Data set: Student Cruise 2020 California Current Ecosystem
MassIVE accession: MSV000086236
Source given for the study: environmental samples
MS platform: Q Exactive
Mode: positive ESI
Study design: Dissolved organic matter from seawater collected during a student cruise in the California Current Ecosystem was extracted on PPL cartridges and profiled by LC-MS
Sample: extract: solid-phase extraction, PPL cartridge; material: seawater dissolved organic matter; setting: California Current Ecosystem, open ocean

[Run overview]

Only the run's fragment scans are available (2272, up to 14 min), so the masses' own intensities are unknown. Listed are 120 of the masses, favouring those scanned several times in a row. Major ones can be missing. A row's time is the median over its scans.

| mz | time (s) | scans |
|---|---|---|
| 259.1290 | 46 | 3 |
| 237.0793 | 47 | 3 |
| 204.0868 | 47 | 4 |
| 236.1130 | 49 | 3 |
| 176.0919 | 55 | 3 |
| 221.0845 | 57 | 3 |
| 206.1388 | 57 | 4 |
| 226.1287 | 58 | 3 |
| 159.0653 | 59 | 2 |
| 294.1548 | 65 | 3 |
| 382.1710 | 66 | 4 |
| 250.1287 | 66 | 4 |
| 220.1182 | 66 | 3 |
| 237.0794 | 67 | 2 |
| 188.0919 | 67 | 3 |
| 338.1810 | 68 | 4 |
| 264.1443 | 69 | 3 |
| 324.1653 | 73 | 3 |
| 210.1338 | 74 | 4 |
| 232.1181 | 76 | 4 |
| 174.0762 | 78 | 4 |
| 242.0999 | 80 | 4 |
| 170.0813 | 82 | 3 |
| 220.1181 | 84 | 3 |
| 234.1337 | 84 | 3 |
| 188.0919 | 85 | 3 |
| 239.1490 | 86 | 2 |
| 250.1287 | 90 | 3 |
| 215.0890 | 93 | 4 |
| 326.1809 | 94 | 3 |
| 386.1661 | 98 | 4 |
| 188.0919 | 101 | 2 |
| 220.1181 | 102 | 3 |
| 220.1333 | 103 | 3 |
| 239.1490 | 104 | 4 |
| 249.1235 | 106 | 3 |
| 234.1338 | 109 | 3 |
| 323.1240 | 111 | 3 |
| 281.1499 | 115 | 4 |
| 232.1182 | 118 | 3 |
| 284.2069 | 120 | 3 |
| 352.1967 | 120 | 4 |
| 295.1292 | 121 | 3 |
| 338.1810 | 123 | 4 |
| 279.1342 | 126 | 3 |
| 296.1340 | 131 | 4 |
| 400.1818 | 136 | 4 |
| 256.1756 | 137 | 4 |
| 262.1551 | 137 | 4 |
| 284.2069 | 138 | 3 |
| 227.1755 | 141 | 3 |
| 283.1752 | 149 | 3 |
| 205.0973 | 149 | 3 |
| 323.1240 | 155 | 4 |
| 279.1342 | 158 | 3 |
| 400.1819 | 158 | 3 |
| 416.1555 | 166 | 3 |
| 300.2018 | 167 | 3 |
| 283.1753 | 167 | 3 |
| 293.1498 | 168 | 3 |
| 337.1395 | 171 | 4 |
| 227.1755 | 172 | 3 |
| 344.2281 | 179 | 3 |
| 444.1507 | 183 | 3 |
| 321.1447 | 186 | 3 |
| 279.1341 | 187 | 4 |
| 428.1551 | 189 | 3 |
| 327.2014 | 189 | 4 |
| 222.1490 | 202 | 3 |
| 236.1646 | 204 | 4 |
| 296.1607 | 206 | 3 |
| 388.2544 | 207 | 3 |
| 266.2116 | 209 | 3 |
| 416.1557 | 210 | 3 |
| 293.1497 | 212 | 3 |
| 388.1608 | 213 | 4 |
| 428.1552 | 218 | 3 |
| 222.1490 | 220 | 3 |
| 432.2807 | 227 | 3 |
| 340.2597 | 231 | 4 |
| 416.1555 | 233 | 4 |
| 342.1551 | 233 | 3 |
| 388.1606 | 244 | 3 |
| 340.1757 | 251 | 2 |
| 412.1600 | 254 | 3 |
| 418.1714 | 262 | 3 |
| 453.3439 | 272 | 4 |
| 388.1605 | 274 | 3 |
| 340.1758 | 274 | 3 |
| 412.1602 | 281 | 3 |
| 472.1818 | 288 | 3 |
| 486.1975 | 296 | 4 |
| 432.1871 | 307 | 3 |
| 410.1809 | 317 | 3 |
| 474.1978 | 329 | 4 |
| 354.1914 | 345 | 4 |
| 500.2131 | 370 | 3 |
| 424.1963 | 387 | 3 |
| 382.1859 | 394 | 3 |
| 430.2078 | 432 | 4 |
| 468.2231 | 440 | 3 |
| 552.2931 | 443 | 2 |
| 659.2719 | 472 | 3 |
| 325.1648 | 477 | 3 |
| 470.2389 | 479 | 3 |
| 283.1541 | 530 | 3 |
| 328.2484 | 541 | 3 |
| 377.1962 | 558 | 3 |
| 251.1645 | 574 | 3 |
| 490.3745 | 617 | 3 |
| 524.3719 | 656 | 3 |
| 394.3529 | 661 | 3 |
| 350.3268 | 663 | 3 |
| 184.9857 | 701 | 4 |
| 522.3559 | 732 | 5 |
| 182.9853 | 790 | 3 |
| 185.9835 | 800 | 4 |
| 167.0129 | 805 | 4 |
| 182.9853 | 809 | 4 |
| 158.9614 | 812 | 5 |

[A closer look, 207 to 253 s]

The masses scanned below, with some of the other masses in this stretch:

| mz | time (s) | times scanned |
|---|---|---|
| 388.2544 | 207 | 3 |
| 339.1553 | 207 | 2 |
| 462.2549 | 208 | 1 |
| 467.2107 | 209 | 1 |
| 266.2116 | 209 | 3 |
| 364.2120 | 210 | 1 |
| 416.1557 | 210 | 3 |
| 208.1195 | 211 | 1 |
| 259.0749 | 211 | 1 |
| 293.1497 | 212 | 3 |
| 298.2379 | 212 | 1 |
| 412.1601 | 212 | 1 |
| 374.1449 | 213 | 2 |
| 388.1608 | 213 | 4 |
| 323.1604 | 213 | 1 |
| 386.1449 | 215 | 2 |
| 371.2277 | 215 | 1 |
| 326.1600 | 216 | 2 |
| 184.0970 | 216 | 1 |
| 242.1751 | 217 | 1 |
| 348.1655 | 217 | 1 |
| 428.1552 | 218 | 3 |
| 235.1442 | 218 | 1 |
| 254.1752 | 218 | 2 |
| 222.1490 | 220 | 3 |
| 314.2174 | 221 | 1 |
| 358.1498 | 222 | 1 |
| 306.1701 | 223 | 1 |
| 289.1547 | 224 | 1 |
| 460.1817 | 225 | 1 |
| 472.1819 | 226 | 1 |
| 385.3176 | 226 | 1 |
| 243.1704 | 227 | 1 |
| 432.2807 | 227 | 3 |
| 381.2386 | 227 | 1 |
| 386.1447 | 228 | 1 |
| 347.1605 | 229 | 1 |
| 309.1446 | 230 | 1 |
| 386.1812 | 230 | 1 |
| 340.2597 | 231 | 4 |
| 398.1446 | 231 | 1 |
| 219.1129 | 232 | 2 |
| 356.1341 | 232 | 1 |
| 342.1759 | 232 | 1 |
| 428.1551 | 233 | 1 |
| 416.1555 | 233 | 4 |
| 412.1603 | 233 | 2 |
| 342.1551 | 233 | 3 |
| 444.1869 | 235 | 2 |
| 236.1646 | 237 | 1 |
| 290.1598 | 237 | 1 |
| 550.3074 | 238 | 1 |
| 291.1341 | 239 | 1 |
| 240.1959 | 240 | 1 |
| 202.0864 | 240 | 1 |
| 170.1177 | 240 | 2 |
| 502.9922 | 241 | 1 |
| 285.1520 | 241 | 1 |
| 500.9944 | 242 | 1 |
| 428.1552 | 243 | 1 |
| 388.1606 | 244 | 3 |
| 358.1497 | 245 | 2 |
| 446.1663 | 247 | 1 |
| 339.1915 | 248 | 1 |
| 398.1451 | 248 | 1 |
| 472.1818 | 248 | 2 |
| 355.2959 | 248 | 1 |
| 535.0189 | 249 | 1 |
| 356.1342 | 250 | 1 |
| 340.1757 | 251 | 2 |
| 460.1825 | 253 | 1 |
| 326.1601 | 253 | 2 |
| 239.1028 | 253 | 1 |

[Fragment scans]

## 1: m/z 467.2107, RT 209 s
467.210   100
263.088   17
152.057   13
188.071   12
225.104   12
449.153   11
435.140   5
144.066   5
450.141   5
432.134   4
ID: By mass alone: 144.066 C6H10NO3+. Formula: undetermined. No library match.

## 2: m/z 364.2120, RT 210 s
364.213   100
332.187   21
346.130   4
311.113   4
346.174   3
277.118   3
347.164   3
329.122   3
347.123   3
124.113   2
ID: C20H30NO5+; most likely C20H29NO5 as [M+H]+. No structure assigned. (p = 0.75).
Peak formulas, by exact mass:
- m/z 124.113 C8H14N+
- m/z 332.187 C19H26NO4+ (loss of CH4O)
- m/z 364.213 C20H30NO5+ (precursor)

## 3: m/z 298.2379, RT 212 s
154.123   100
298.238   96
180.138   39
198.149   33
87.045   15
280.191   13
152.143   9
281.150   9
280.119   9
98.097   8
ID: C17H32NO3+; most likely C17H31NO3 as [M+H]+. No structure assigned. (p = 0.85).
Peak formulas, by exact mass:
- m/z 87.045 C4H7O2+
- m/z 98.097 C6H12N+
- m/z 152.143 C10H18N+
- m/z 154.123 C9H16NO+
- m/z 180.138 C11H18NO+
- m/z 198.149 C11H20NO2+
- m/z 298.238 C17H32NO3+ (precursor)

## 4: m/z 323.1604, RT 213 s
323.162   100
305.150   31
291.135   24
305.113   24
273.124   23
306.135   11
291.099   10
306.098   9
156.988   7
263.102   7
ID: Tentative composition C16H23N2O5+. (p = 0.81).
Peak formulas, by exact mass:
- m/z 156.988 C4HN2O5+
- m/z 291.135 C15H19N2O4+ (loss of CH4O)
- m/z 305.150 C16H21N2O4+ (loss of H2O)
- m/z 306.135 C16H20NO5+ (loss of NH3)
- m/z 323.162 C16H23N2O5+ (precursor)

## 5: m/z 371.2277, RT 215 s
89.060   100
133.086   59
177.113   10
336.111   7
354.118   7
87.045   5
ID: Tentatively Octaethylene glycol, OCCOCCOCCOCCOCCOCCOCCOCCO (C16H34O9, [M+H]+). (p = 0.65).
Peak formulas, by exact mass:
- m/z 87.045 C4H7O2+
- m/z 89.060 C4H9O2+
- m/z 133.086 C6H13O3+
- m/z 177.113 C8H17O4+
Chance of each structure for C16H34O9 [M+H]+:
- Octaethylene glycol, OCCOCCOCCOCCOCCOCCOCCOCCO: 0.65
- something else: 0.35

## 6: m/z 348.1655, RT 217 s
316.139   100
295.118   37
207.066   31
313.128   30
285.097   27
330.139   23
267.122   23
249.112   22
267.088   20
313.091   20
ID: Tentative composition C15H26NO8+. This scan alone may not settle the call.

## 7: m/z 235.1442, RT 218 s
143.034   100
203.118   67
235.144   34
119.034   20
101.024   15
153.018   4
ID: Tentative composition C13H19N2O2+. Some main peaks are unassigned, so the spectrum may be mixed.

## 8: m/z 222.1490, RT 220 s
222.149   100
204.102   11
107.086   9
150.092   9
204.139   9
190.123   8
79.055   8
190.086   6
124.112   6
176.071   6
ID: Ion formula C13H20NO2+; adduct and structure open. This scan alone may not settle the call. (p = 0.96).
Peak formulas, by exact mass:
- m/z 79.055 C6H7+
- m/z 107.086 C8H11+
- m/z 124.112 C8H14N+ (loss of C5H6O2)
- m/z 150.092 C9H12NO+ (loss of C4H8O)
- m/z 190.123 C12H16NO+ (loss of CH4O)
- m/z 204.139 C13H18NO+ (loss of H2O)
- m/z 222.149 C13H20NO2+ (precursor)

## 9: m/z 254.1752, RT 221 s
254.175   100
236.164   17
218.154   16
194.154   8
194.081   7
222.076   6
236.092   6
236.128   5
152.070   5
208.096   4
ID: Ion formula C14H24NO3+; adduct and structure open. Another ion of the same compound would help confirm this.

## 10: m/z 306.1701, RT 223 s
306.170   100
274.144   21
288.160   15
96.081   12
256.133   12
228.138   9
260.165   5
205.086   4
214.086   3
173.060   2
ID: C17H24NO4+; most likely C17H23NO4 as [M+H]+. No structure assigned. (p = 0.89).
Peak formulas, by exact mass:
- m/z 96.081 C6H10N+
- m/z 173.060 C11H9O2+
- m/z 205.086 C12H13O3+
- m/z 228.138 C15H18NO+ (loss of C2H6O3)
- m/z 256.133 C16H18NO2+
- m/z 260.165 C16H22NO2+ (loss of CH2O2)
- m/z 274.144 C16H20NO3+ (loss of CH4O)
- m/z 288.160 C17H22NO3+ (loss of H2O)
- m/z 306.170 C17H24NO4+ (precursor)

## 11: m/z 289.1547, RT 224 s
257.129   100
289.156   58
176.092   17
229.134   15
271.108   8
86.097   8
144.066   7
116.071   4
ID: Tentatively COC(=O)c1ccc(C)cc1C1=NC(C)(C(C)C)C(=O)N1 (C16H20N2O3, [M+H]+). (p = 0.59).
Peak formulas, by exact mass:
- m/z 86.097 C5H12N+
- m/z 116.071 C5H10NO2+
- m/z 144.066 C6H10NO3+
- m/z 229.134 C14H17N2O+ (loss of C2H4O2)
- m/z 257.129 C15H17N2O2+ (loss of CH4O)
- m/z 289.156 C16H21N2O3+ (precursor)
Chance of each structure for C16H20N2O3 [M+H]+:
- COC(=O)c1ccc(C)cc1C1=NC(C)(C(C)C)C(=O)N1: 0.59
- Imazamethabenz methyl (meta), COC(=O)c1cc(C)ccc1C1=NC(C)(C(C)C)C(=O)N1: 0.16
- Rollipyrrole, C=CC1=C(C)C(=O)NC1(C=C1NC(=O)C(CC)=C1C)OC: 0.06
- CCC1=C(C)C(=O)NC1=Cc1[nH]c(C)c(C(=O)OC)c1C: 0.04
- something else: 0.15

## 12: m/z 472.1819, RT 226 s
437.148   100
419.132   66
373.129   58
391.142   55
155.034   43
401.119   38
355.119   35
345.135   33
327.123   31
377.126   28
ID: C21H30NO11+; most likely C21H26O11 as [M+NH4]+. No structure assigned.

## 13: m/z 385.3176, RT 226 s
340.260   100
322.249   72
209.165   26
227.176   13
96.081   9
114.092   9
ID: Losses from the precursor: C2H7N to 340.260. By mass alone: 114.092 C6H12NO+, 96.081 C6H10N+. Formula: undetermined. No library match.

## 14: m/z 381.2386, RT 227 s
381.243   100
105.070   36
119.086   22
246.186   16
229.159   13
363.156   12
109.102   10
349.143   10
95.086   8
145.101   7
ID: By mass alone: 145.101 C11H13+, 119.086 C9H11+, 109.102 C8H13+, 105.070 C8H9+, 95.086 C7H11+. Formula candidates: C20H33N2O5+ 0.31. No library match.

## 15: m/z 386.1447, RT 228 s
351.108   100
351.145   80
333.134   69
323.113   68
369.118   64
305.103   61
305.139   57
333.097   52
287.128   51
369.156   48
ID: C17H24NO9+; most likely C17H20O9 as [M+NH4]+. No structure assigned.

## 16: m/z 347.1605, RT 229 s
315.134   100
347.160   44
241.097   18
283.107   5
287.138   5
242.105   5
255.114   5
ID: Ion formula C18H23N2O5+; adduct and structure open.

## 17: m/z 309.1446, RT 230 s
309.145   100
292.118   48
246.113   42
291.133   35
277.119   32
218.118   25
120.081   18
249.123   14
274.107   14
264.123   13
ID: Ion formula C15H21N2O5+; adduct and structure open.

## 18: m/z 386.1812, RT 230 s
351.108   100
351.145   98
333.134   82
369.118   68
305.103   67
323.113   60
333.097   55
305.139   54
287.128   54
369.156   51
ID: C18H28NO8+; most likely C18H24O8 as [M+NH4]+. No structure assigned. (p = 0.98).
Peak formulas, by exact mass:
- m/z 287.128 C17H19O4+
- m/z 305.103 C16H17O6+
- m/z 305.139 C17H21O5+
- m/z 323.113 C16H19O7+
- m/z 333.134 C18H21O6+ (loss of 2 H2O + NH3)
- m/z 351.145 C18H23O7+ (loss of H2O + NH3)
- m/z 369.156 C18H25O8+ (loss of NH3)

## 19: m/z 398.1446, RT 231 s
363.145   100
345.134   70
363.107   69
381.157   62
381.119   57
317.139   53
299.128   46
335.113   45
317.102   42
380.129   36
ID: Ion formula C18H24NO9+; adduct and structure open.

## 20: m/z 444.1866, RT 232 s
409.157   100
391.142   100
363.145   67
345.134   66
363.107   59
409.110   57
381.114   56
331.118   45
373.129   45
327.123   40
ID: C20H30NO10+; most likely C20H26O10 as [M+NH4]+. No structure assigned.

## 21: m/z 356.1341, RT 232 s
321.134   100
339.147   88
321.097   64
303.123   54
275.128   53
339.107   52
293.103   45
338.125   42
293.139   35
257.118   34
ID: Ion formula C16H22NO8+; adduct and structure open.

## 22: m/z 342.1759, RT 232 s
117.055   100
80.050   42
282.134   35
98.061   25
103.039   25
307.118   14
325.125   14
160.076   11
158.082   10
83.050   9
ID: Tentative composition C13H28NO9+. (p = 0.70).
Peak formulas, by exact mass:
- m/z 83.050 C5H7O+
- m/z 103.039 C4H7O3+
- m/z 117.055 C5H9O3+
- m/z 158.082 C7H12NO3+
- m/z 160.076 C10H10NO+

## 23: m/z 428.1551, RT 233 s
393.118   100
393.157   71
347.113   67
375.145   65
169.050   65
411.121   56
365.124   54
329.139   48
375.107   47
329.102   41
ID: C19H26NO10+; most likely C19H22O10 as [M+NH4]+. No structure assigned.

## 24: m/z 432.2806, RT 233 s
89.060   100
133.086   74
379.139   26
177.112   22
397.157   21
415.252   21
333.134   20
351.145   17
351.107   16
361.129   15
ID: [M+NH4]+ of C18H38O10; probably Nonaethylene glycol, OCCOCCOCCOCCOCCOCCOCCOCCOCCO or a near isomer. (p = 0.83).
Peak formulas, by exact mass:
- m/z 89.060 C4H9O2+
- m/z 133.086 C6H13O3+
- m/z 177.112 C8H17O4+
Chance of each structure for C18H38O10 [M+NH4]+:
- Nonaethylene glycol, OCCOCCOCCOCCOCCOCCOCCOCCOCCO: 0.46
- something else: 0.54

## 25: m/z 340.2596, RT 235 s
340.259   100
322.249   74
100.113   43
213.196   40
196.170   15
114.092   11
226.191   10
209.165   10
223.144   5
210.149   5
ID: C18H34N3O3+; most likely C18H33N3O3 as [M+H]+. No structure assigned. (p = 0.92).
Peak formulas, by exact mass:
- m/z 100.113 C6H14N+
- m/z 114.092 C6H12NO+
- m/z 196.170 C12H22NO+
- m/z 209.165 C12H21N2O+
- m/z 210.149 C12H20NO2+
- m/z 213.196 C12H25N2O+
- m/z 223.144 C12H19N2O2+
- m/z 226.191 C12H24N3O+
- m/z 340.259 C18H34N3O3+ (precursor)
Chance of each structure for C18H33N3O3 [M+H]+:
- O=C1CCCCCNC(=O)CCCCC(=O)NCCCCCCN1 (in silico): 0.17
- O=C1CCCCCNC(=O)CCCCCNC(=O)CCCCCN1: 0.12
- something else: 0.71

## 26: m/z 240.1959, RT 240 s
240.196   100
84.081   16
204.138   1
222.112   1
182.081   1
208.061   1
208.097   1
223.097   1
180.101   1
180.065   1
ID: Tentative composition C14H26NO2+. (p = 0.76).
Peak formulas, by exact mass:
- m/z 84.081 C5H10N+
- m/z 240.196 C14H26NO2+ (precursor)

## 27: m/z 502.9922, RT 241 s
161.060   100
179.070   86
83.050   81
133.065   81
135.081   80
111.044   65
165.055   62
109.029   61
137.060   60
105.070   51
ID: By mass alone: 135.081 C9H11O+, 133.065 C9H9O+, 111.044 C6H7O2+, 109.029 C6H5O2+, 105.070 C8H9+, 83.050 C5H7O+. Formula: undetermined. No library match.

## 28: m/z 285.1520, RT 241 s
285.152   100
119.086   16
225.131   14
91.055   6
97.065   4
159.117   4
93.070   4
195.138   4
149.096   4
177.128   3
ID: Tentative composition C15H25O3S+. (p = 0.85).
Peak formulas, by exact mass:
- m/z 91.055 C7H7+
- m/z 93.070 C7H9+
- m/z 97.065 C6H9O+
- m/z 119.086 C9H11+
- m/z 149.096 C10H13O+
- m/z 159.117 C12H15+
- m/z 177.128 C12H17O+
- m/z 195.138 C12H19O2+ (loss of C3H6OS)
- m/z 225.131 C13H21OS+ (loss of C2H4O2)
- m/z 285.152 C15H25O3S+ (precursor)

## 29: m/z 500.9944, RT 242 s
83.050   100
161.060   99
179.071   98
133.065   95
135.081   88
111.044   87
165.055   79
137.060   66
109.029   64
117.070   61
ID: By mass alone: 135.081 C9H11O+, 117.070 C9H9+, 111.044 C6H7O2+, 109.029 C6H5O2+, 83.050 C5H7O+. Formula: undetermined. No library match.

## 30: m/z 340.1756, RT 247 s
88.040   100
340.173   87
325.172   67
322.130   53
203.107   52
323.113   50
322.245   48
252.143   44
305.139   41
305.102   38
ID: Losses from the precursor: H2O + NH3 to 305.139. By mass alone: 88.040 C3H6NO2+. Formula: undetermined. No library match.

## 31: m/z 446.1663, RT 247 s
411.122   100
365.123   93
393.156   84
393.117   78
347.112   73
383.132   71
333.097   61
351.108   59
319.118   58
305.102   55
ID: C19H28NO11+; most likely C19H24O11 as [M+NH4]+. No structure assigned.

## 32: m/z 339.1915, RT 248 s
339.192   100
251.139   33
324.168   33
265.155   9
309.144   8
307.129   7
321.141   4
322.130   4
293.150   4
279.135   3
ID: Tentative composition C17H27N2O5+. This scan alone may not settle the call.

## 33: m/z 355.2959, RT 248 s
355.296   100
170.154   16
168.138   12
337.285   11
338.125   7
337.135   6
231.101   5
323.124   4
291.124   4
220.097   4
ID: Ion formula C20H39N2O3+; adduct and structure open. This scan alone may not settle the call.

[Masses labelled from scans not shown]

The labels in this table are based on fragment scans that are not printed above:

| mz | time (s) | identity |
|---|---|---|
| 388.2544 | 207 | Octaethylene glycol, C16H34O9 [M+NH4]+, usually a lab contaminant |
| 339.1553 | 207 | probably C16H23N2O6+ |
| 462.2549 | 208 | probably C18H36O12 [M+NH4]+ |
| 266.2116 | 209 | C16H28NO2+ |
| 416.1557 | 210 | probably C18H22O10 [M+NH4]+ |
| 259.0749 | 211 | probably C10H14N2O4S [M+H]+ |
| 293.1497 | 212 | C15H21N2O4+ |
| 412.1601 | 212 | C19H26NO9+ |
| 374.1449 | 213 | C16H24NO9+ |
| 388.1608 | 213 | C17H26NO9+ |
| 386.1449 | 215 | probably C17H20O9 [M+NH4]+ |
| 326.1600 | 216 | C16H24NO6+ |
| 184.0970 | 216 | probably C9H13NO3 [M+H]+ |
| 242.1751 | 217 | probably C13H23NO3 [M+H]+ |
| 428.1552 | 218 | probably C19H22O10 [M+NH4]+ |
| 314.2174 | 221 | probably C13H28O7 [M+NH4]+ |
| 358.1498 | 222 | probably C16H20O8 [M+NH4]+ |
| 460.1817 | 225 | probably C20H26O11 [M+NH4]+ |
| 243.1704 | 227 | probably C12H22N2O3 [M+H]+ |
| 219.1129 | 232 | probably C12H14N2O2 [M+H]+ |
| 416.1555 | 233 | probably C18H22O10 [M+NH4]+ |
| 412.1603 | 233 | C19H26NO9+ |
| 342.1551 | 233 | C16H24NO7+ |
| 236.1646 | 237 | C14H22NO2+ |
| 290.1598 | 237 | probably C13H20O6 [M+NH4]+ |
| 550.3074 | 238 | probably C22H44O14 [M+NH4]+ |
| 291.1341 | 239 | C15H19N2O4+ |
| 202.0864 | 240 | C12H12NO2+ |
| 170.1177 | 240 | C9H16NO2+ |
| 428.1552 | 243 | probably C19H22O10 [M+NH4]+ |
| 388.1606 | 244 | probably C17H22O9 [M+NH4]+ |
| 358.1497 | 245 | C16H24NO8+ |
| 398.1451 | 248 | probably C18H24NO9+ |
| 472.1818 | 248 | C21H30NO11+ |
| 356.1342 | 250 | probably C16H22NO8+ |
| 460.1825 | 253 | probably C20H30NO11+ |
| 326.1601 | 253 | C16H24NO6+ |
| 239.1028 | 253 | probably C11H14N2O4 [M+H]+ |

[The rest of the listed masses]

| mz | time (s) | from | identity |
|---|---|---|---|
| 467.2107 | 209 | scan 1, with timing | probably [M+Na]+ of the molecule that gives 462.2549 (C18H36O12) |
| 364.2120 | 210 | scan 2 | probably C20H29NO5 [M+H]+ |
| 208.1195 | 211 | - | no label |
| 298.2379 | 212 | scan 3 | probably C17H31NO3 [M+H]+ |
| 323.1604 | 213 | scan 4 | tentatively C16H23N2O5+ |
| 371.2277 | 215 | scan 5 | tentatively Octaethylene glycol, C16H34O9 [M+H]+, usually a lab contaminant |
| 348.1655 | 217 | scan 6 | tentatively C15H26NO8+ |
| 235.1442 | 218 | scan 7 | tentatively C13H19N2O2+ (the spectrum may be mixed) |
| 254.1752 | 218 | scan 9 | probably C14H24NO3+ |
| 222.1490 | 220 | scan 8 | probably C13H20NO2+ |
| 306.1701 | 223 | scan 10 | probably C17H23NO4 [M+H]+ |
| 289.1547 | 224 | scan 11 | tentatively COC(=O)c1ccc(C)cc1C1=NC(C)(C(C)C)C(=O)N1, C16H20N2O3 [M+H]+ |
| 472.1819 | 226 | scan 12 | probably C21H26O11 [M+NH4]+ |
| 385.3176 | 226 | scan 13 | no label |
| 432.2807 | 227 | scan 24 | likely Nonaethylene glycol or an isomer, C18H38O10 [M+NH4]+, usually a lab contaminant |
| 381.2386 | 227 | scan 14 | no label |
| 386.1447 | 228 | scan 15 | probably C17H20O9 [M+NH4]+ |
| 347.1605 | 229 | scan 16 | probably C18H23N2O5+ |
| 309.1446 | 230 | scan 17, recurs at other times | probably C15H21N2O5+ (perhaps background, or a peak's tail) |
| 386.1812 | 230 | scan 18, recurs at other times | probably C18H24O8 [M+NH4]+ (perhaps background, or a peak's tail) |
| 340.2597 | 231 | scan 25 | probably C18H33N3O3 [M+H]+ |
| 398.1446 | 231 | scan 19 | probably C18H24NO9+ |
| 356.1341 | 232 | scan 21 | probably C16H22NO8+ |
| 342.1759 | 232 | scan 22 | tentatively C13H28NO9+ |
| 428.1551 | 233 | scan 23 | probably C19H22O10 [M+NH4]+ |
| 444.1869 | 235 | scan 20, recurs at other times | probably C20H26O10 [M+NH4]+ (perhaps background, or a peak's tail) |
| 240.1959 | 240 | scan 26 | tentatively C14H26NO2+ |
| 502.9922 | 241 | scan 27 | no label |
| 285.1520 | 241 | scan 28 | tentatively C15H25O3S+ |
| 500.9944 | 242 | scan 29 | no label |
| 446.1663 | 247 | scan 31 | probably C19H24O11 [M+NH4]+ |
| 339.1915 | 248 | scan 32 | tentatively C17H27N2O5+ |
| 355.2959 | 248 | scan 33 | probably C20H39N2O3+ |
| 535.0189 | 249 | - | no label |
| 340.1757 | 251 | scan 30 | no label |

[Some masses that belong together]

- At 208 s, 2 masses probably come from one molecule, C18H36O12: 462.2549 [M+NH4]+ and 467.2107 [M+Na]+.